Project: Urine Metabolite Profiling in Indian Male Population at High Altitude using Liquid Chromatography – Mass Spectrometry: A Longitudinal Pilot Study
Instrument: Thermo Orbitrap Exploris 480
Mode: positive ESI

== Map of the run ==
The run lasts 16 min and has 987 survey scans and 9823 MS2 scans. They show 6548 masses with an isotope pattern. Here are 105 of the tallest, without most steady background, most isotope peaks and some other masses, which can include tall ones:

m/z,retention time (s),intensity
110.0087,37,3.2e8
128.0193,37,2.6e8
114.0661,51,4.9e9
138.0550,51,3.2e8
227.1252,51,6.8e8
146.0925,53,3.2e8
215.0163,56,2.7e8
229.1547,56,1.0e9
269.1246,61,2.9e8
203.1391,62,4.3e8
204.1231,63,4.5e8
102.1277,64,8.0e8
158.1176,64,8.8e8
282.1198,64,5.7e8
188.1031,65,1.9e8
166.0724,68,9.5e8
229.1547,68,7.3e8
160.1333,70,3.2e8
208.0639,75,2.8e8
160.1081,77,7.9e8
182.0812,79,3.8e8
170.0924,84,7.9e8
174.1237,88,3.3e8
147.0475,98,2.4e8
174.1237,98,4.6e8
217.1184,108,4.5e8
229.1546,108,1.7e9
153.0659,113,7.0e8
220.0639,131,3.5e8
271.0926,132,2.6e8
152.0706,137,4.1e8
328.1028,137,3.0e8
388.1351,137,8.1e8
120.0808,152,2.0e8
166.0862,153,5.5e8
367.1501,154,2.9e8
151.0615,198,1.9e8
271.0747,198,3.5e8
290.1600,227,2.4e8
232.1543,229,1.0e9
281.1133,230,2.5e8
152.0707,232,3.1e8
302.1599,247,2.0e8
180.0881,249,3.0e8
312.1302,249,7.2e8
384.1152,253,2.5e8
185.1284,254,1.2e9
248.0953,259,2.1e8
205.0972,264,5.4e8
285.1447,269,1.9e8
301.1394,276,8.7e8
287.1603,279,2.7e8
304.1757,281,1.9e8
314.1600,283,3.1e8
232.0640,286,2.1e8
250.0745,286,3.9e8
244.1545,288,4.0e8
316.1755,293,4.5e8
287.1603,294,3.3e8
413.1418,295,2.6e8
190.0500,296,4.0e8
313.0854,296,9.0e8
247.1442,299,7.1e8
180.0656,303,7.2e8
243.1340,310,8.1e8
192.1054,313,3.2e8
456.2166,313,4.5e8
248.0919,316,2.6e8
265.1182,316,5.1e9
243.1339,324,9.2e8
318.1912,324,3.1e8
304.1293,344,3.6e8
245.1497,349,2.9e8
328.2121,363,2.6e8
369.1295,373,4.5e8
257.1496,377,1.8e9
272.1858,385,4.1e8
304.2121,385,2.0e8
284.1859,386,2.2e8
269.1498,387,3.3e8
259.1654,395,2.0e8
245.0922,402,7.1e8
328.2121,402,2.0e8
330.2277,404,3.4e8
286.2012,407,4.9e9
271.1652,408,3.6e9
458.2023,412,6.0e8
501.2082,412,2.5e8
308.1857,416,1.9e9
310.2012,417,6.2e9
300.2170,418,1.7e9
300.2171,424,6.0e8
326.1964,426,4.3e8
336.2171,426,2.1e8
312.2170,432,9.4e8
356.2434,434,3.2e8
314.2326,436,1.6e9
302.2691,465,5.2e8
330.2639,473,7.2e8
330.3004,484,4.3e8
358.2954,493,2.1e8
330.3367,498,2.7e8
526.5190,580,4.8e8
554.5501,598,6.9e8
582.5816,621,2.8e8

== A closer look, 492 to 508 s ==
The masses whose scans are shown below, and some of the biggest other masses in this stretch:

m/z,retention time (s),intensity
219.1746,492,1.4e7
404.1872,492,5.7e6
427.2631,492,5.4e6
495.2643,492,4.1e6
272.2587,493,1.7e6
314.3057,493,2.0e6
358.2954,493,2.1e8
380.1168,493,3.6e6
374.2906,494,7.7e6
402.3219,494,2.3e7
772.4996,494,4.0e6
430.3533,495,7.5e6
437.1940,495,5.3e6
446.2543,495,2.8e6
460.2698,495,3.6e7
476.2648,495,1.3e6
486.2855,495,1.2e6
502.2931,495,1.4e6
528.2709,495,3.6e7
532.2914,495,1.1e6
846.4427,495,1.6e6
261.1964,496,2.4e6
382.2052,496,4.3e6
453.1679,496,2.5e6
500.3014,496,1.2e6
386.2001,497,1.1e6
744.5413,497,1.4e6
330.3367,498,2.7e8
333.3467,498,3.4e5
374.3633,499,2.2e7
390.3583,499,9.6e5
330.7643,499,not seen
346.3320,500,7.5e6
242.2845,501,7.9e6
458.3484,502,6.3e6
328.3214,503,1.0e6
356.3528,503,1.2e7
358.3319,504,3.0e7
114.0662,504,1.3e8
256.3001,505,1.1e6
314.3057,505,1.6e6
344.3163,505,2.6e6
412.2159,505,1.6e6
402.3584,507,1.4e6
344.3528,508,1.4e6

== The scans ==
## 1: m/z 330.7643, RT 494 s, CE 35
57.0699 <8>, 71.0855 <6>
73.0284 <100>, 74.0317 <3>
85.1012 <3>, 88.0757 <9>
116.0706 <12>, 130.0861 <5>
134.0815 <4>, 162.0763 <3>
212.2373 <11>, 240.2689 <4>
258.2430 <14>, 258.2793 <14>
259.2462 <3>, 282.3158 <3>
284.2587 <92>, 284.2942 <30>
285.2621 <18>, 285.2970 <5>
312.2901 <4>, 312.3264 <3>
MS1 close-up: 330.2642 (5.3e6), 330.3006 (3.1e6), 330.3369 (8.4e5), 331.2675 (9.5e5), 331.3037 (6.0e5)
By mass alone: 130.0861 C6H12NO2+, 116.0706 C5H10NO2+, 88.0757 C4H10NO+, 73.0284 C3H5O2+, 71.0855 C5H11+, 57.0699 C4H9+.

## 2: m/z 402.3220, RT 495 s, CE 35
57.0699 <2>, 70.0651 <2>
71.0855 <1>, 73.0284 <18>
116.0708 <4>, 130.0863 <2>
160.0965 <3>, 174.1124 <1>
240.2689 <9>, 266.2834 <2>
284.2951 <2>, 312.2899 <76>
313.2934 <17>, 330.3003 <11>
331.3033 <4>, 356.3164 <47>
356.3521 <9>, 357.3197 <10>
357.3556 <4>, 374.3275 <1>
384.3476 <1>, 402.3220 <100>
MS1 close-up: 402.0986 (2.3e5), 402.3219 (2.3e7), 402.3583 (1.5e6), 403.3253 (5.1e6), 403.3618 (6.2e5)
Ion formula probably C22H44NO5+.
Assigned peaks: 73.0284 C3H5O2+; 116.0708 C5H10NO2+; 160.0965 C7H14NO3+; 240.2689 C16H34N+ loss of C6H10O5; 312.2899 C19H38NO2+ loss of C3H6O3; 330.3003 C19H40NO3+ loss of C3H4O2; 356.3164 C21H42NO3+ loss of CH2O2; 402.3220 C22H44NO5+ precursor

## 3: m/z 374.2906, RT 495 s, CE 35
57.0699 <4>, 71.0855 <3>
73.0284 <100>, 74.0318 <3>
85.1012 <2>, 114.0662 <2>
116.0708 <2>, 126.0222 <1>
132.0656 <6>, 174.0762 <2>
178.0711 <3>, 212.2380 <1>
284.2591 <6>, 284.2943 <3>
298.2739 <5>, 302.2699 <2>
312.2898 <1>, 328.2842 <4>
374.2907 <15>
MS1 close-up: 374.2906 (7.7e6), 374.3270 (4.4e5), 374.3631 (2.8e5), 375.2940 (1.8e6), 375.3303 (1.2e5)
Level 4: C20H39NO5 | [M+H]+.
Assigned peaks: 57.0699 C4H9+; 73.0284 C3H5O2+; 132.0656 C5H10NO3+; 284.2591 C17H34NO2+ loss of C3H6O3; 298.2739 C18H36NO2+ loss of C2H4O3; 328.2842 C19H38NO3+ loss of CH2O2; 374.2907 C20H40NO5+ precursor

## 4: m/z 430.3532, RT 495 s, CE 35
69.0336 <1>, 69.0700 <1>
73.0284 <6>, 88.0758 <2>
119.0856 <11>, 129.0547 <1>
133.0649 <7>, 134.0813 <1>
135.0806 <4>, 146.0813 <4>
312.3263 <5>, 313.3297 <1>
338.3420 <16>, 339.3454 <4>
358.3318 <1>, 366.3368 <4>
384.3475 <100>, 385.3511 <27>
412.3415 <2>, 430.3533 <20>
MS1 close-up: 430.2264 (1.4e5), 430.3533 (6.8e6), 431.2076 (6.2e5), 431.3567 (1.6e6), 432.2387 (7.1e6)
Ion formula probably C24H48NO5+.
Assigned peaks: 73.0284 C3H5O2+; 119.0856 C9H11+; 133.0649 C9H9O+; 135.0806 C9H11O+; 312.3263 C20H42NO+ loss of C4H6O4; 338.3420 C22H44NO+ loss of C2H4O4; 366.3368 C23H44NO2+ loss of CH2O2 + H2O; 384.3475 C23H46NO3+ loss of CH2O2; 430.3533 C24H48NO5+ precursor

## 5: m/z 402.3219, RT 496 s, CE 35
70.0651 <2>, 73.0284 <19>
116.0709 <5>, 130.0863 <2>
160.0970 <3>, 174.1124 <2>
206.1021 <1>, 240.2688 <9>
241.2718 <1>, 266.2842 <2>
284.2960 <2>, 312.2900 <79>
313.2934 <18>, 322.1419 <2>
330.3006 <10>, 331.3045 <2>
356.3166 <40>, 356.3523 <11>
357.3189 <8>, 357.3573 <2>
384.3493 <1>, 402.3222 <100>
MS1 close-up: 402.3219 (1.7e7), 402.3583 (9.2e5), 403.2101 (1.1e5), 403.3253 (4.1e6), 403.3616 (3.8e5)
Ion formula probably C22H44NO5+.
Assigned peaks: 73.0284 C3H5O2+; 116.0709 C5H10NO2+; 240.2688 C16H34N+ loss of C6H10O5; 312.2900 C19H38NO2+ loss of C3H6O3; 330.3006 C19H40NO3+ loss of C3H4O2; 356.3166 C21H42NO3+ loss of CH2O2; 402.3222 C22H44NO5+ precursor

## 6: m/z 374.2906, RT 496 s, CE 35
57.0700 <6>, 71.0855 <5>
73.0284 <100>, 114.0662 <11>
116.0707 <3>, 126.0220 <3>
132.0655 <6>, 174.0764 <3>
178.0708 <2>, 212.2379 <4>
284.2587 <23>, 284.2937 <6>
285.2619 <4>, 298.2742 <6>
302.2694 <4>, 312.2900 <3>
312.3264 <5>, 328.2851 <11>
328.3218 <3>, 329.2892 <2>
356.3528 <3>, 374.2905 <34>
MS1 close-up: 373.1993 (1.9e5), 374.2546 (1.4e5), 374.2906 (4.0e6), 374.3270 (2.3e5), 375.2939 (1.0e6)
Best formula C20H39NO5 as [M+H]+; not identified further.
Assigned peaks: 57.0700 C4H9+; 71.0855 C5H11+; 73.0284 C3H5O2+; 132.0655 C5H10NO3+; 284.2587 C17H34NO2+ loss of C3H6O3; 298.2742 C18H36NO2+ loss of C2H4O3; 328.2851 C19H38NO3+ loss of CH2O2; 374.2905 C20H40NO5+ precursor

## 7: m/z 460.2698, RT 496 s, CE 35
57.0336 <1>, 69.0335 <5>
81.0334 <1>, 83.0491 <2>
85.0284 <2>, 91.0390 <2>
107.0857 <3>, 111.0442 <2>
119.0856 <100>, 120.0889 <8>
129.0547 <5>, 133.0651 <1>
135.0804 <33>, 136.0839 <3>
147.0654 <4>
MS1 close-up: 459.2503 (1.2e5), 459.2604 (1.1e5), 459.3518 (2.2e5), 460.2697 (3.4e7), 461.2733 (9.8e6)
Level 4: C26H38NO6+.
Assigned peaks: 69.0335 C4H5O+; 119.0856 C9H11+; 129.0547 C6H9O3+; 135.0804 C9H11O+

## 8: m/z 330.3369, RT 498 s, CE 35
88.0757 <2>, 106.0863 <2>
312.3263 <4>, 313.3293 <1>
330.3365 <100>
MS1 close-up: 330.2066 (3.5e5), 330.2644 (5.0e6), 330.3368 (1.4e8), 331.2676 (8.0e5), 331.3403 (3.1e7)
Ion formula C20H44NO2+; adduct and structure open.
Assigned peaks: 312.3263 C20H42NO+ loss of H2O; 330.3365 C20H44NO2+ precursor

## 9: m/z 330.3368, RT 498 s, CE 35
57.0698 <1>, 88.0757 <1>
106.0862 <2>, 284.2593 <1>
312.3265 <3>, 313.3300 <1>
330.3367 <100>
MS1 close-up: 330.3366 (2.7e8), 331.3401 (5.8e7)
Ion formula C20H44NO2+; adduct and structure open.
Assigned peaks: 57.0698 C4H9+; 312.3265 C20H42NO+ loss of H2O; 330.3367 C20H44NO2+ precursor

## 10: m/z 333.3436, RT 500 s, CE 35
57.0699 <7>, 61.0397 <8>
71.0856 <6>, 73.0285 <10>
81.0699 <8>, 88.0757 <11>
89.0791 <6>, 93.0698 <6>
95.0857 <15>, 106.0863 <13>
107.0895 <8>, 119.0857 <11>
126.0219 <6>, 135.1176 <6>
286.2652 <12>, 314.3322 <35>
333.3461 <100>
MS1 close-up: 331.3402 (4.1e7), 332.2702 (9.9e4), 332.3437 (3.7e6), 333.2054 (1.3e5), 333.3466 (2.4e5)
By mass alone: 119.0857 C9H11+, 106.0863 C4H12NO2+, 95.0857 C7H11+, 93.0698 C7H9+, 88.0757 C4H10NO+, 81.0699 C6H9+, 73.0285 C3H5O2+, 71.0856 C5H11+, 57.0699 C4H9+.

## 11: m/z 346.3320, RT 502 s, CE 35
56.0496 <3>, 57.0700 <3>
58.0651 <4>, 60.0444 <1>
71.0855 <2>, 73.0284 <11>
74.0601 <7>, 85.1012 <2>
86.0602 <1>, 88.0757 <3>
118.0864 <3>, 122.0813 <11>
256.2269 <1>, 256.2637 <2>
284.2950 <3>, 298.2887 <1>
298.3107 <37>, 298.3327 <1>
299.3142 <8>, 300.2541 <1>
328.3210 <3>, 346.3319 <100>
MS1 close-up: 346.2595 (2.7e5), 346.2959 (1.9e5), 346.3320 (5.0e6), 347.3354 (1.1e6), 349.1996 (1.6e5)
Tentatively N,N-bis(2-hydroxyethyl)hexadecan-1-amine oxide, CCCCCCCCCCCCCCCC[N+]([O-])(CCO)CCO or a related isomer (C20H43NO3, [M+H]+).
Assigned peaks: 56.0496 C3H6N+; 57.0700 C4H9+; 58.0651 C3H8N+; 71.0855 C5H11+; 73.0284 C3H5O2+; 74.0601 C3H8NO+; 85.1012 C6H13+; 88.0757 C4H10NO+; 118.0864 C5H12NO2+; 122.0813 C4H12NO3+; 256.2637 C16H34NO+ loss of C4H10O2; 284.2950 C18H38NO+ loss of C2H6O2; 298.3107 C19H40NO+ loss of CH4O2; 328.3210 C20H42NO2+ loss of H2O; 346.3319 C20H44NO3+ precursor

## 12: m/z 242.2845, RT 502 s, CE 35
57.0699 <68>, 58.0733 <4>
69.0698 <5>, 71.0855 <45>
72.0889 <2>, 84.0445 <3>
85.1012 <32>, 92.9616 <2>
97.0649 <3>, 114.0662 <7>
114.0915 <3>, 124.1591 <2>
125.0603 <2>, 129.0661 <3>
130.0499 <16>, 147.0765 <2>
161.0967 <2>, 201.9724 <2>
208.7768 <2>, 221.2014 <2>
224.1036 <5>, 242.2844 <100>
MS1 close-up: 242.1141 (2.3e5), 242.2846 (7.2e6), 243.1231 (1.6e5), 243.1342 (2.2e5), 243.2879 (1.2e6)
Ion formula probably C16H36N+. A better scan would help confirm this.
Assigned peaks: 57.0699 C4H9+ loss of C12H27N; 69.0698 C5H9+; 71.0855 C5H11+ loss of C11H25N; 85.1012 C6H13+ loss of C10H23N; 242.2844 C16H36N+ precursor

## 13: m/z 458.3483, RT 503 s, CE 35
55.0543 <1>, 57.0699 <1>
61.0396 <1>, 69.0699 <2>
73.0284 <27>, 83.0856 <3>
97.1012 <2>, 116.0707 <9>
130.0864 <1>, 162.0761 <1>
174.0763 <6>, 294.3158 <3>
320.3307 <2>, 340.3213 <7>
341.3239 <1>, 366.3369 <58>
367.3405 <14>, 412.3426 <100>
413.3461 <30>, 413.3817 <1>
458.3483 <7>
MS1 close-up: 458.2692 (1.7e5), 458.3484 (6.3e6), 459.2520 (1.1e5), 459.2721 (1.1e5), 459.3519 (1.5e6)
Ion formula probably C25H48NO6+.
Chance of each structure for C25H47NO6 [M]+: tris(1-carboxyethyl)-hexadecylazanium, CCCCCCCCCCCCCCCC[N+](C(C)C(=O)[O-])(C(C)C(=O)O)C(C)C(=O)O: 0.24; something else: 0.76
Assigned peaks: 73.0284 C3H5O2+; 116.0707 C5H10NO2+; 174.0763 C7H12NO4+; 340.3213 C21H42NO2+ loss of C4H6O4; 366.3369 C23H44NO2+ loss of C2H4O4; 412.3426 C24H46NO4+ loss of CH2O2; 458.3483 C25H48NO6+ precursor

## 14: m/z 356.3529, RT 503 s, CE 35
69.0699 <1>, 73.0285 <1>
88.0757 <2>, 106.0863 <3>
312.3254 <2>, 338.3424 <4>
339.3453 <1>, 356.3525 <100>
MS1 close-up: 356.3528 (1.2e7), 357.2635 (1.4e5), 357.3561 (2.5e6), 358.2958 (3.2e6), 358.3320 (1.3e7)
Ion formula C22H46NO2+; adduct and structure open.
Assigned peaks: 69.0699 C5H9+; 73.0285 C3H5O2+; 88.0757 C4H10NO+; 106.0863 C4H12NO2+; 312.3254 C20H42NO+ loss of C2H4O; 338.3424 C22H44NO+ loss of H2O; 356.3525 C22H46NO2+ precursor

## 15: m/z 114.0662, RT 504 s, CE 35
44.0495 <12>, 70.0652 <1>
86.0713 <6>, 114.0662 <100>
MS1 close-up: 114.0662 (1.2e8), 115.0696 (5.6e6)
C4H8N3O+; most likely C4H7N3O as [M+H]+. No structure assigned.
Chance of each structure for C4H7N3O [M+H]+: Creatinine, CN1CC(=O)NC1=N: 0.30; something else: 0.70
Assigned peaks: 44.0495 C2H6N+ loss of C2H2N2O; 86.0713 C3H8N3+ loss of CO; 114.0662 C4H8N3O+ precursor

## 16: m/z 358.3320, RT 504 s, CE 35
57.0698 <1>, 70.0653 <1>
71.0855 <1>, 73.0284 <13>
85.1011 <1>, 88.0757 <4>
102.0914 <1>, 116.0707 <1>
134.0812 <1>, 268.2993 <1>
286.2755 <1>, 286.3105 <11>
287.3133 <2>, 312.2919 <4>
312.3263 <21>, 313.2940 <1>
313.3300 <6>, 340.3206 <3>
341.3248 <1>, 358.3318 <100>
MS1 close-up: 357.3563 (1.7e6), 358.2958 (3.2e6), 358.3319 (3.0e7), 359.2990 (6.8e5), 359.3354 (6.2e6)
Ion formula C21H44NO3+; adduct and structure open.
Assigned peaks: 57.0698 C4H9+; 73.0284 C3H5O2+; 88.0757 C4H10NO+; 102.0914 C5H12NO+; 116.0707 C5H10NO2+; 134.0812 C5H12NO3+; 286.3105 C18H40NO+ loss of C3H4O2; 312.3263 C20H42NO+ loss of CH2O2; 340.3206 C21H42NO2+ loss of H2O; 358.3318 C21H44NO3+ precursor

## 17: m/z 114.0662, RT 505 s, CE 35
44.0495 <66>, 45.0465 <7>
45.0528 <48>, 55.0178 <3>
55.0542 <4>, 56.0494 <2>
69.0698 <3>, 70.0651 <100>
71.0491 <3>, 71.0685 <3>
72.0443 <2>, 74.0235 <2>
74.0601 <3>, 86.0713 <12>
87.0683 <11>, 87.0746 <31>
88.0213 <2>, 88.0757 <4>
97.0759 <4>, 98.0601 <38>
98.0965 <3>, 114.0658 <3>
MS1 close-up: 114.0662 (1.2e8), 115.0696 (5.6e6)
C4H8N3O+; most likely C4H7N3O as [M+H]+. No structure assigned.

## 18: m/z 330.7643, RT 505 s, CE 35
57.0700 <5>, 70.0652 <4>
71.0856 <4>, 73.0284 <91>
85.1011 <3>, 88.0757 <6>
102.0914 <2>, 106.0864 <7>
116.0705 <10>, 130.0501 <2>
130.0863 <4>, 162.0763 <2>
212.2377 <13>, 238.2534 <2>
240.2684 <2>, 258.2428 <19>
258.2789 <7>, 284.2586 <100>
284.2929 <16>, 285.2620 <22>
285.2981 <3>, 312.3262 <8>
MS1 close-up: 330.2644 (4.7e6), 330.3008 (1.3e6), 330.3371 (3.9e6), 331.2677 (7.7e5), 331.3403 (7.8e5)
By mass alone: 116.0705 C5H10NO2+, 106.0864 C4H12NO2+, 88.0757 C4H10NO+, 73.0284 C3H5O2+, 57.0700 C4H9+.

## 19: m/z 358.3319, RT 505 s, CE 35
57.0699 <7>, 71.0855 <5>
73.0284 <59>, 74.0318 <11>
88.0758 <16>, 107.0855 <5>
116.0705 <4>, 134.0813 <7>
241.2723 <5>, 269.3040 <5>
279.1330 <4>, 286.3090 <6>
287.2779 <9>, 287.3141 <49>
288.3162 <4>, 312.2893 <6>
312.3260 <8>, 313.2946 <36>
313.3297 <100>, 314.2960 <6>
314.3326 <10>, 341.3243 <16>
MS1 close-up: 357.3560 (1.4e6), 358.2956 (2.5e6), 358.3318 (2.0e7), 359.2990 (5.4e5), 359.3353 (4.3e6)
Ion formula probably C21H44NO3+. Much of the strong signal is not assigned to this ion.

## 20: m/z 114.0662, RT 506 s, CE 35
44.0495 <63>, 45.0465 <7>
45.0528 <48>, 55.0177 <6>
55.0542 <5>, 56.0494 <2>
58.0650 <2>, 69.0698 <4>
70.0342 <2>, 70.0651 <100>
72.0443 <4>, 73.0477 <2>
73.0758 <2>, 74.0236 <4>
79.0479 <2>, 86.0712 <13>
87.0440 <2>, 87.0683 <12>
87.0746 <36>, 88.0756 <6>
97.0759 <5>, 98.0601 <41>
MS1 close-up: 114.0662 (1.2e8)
C4H8N3O+; most likely C4H7N3O as [M+H]+. No structure assigned.

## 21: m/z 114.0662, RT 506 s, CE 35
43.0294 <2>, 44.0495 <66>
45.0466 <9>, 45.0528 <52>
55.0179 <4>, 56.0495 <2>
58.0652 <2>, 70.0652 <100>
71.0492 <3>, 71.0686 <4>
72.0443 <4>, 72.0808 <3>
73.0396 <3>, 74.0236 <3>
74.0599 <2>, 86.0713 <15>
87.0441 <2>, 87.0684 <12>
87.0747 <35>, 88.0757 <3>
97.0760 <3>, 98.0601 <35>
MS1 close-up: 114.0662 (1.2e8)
C4H8N3O+; most likely C4H7N3O as [M+H]+. No structure assigned.

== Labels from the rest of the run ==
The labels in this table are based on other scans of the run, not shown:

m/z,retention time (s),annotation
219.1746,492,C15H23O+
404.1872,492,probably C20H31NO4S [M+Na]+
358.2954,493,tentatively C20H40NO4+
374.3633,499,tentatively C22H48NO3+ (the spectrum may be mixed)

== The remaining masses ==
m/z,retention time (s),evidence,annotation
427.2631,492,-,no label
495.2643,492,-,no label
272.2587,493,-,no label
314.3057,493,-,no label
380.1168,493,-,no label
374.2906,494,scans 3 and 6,probably C20H39NO5 [M+H]+
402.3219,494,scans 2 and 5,tentatively C22H44NO5+
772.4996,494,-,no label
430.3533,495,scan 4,tentatively C24H48NO5+
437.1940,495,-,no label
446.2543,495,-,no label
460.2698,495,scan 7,C26H38NO6+
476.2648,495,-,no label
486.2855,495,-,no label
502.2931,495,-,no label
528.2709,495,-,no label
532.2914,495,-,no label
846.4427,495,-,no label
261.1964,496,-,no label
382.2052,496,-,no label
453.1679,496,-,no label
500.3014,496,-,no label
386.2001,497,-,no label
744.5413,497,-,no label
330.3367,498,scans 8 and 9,C20H44NO2+
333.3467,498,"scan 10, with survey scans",probably an isotope peak of 330.3367
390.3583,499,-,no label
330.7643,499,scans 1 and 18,no label
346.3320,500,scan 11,"tentatively N,N-bis(2-hydroxyethyl)hexadecan-1-amine oxide or an isomer, C20H43NO3 [M+H]+, usually a lab contaminant"
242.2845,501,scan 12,tentatively C16H36N+
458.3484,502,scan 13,tentatively C25H48NO6+
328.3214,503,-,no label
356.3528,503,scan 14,C22H46NO2+
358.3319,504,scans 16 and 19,C21H44NO3+
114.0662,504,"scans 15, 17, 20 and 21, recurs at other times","probably C4H7N3O [M+H]+ (perhaps background, or a peak's tail)"
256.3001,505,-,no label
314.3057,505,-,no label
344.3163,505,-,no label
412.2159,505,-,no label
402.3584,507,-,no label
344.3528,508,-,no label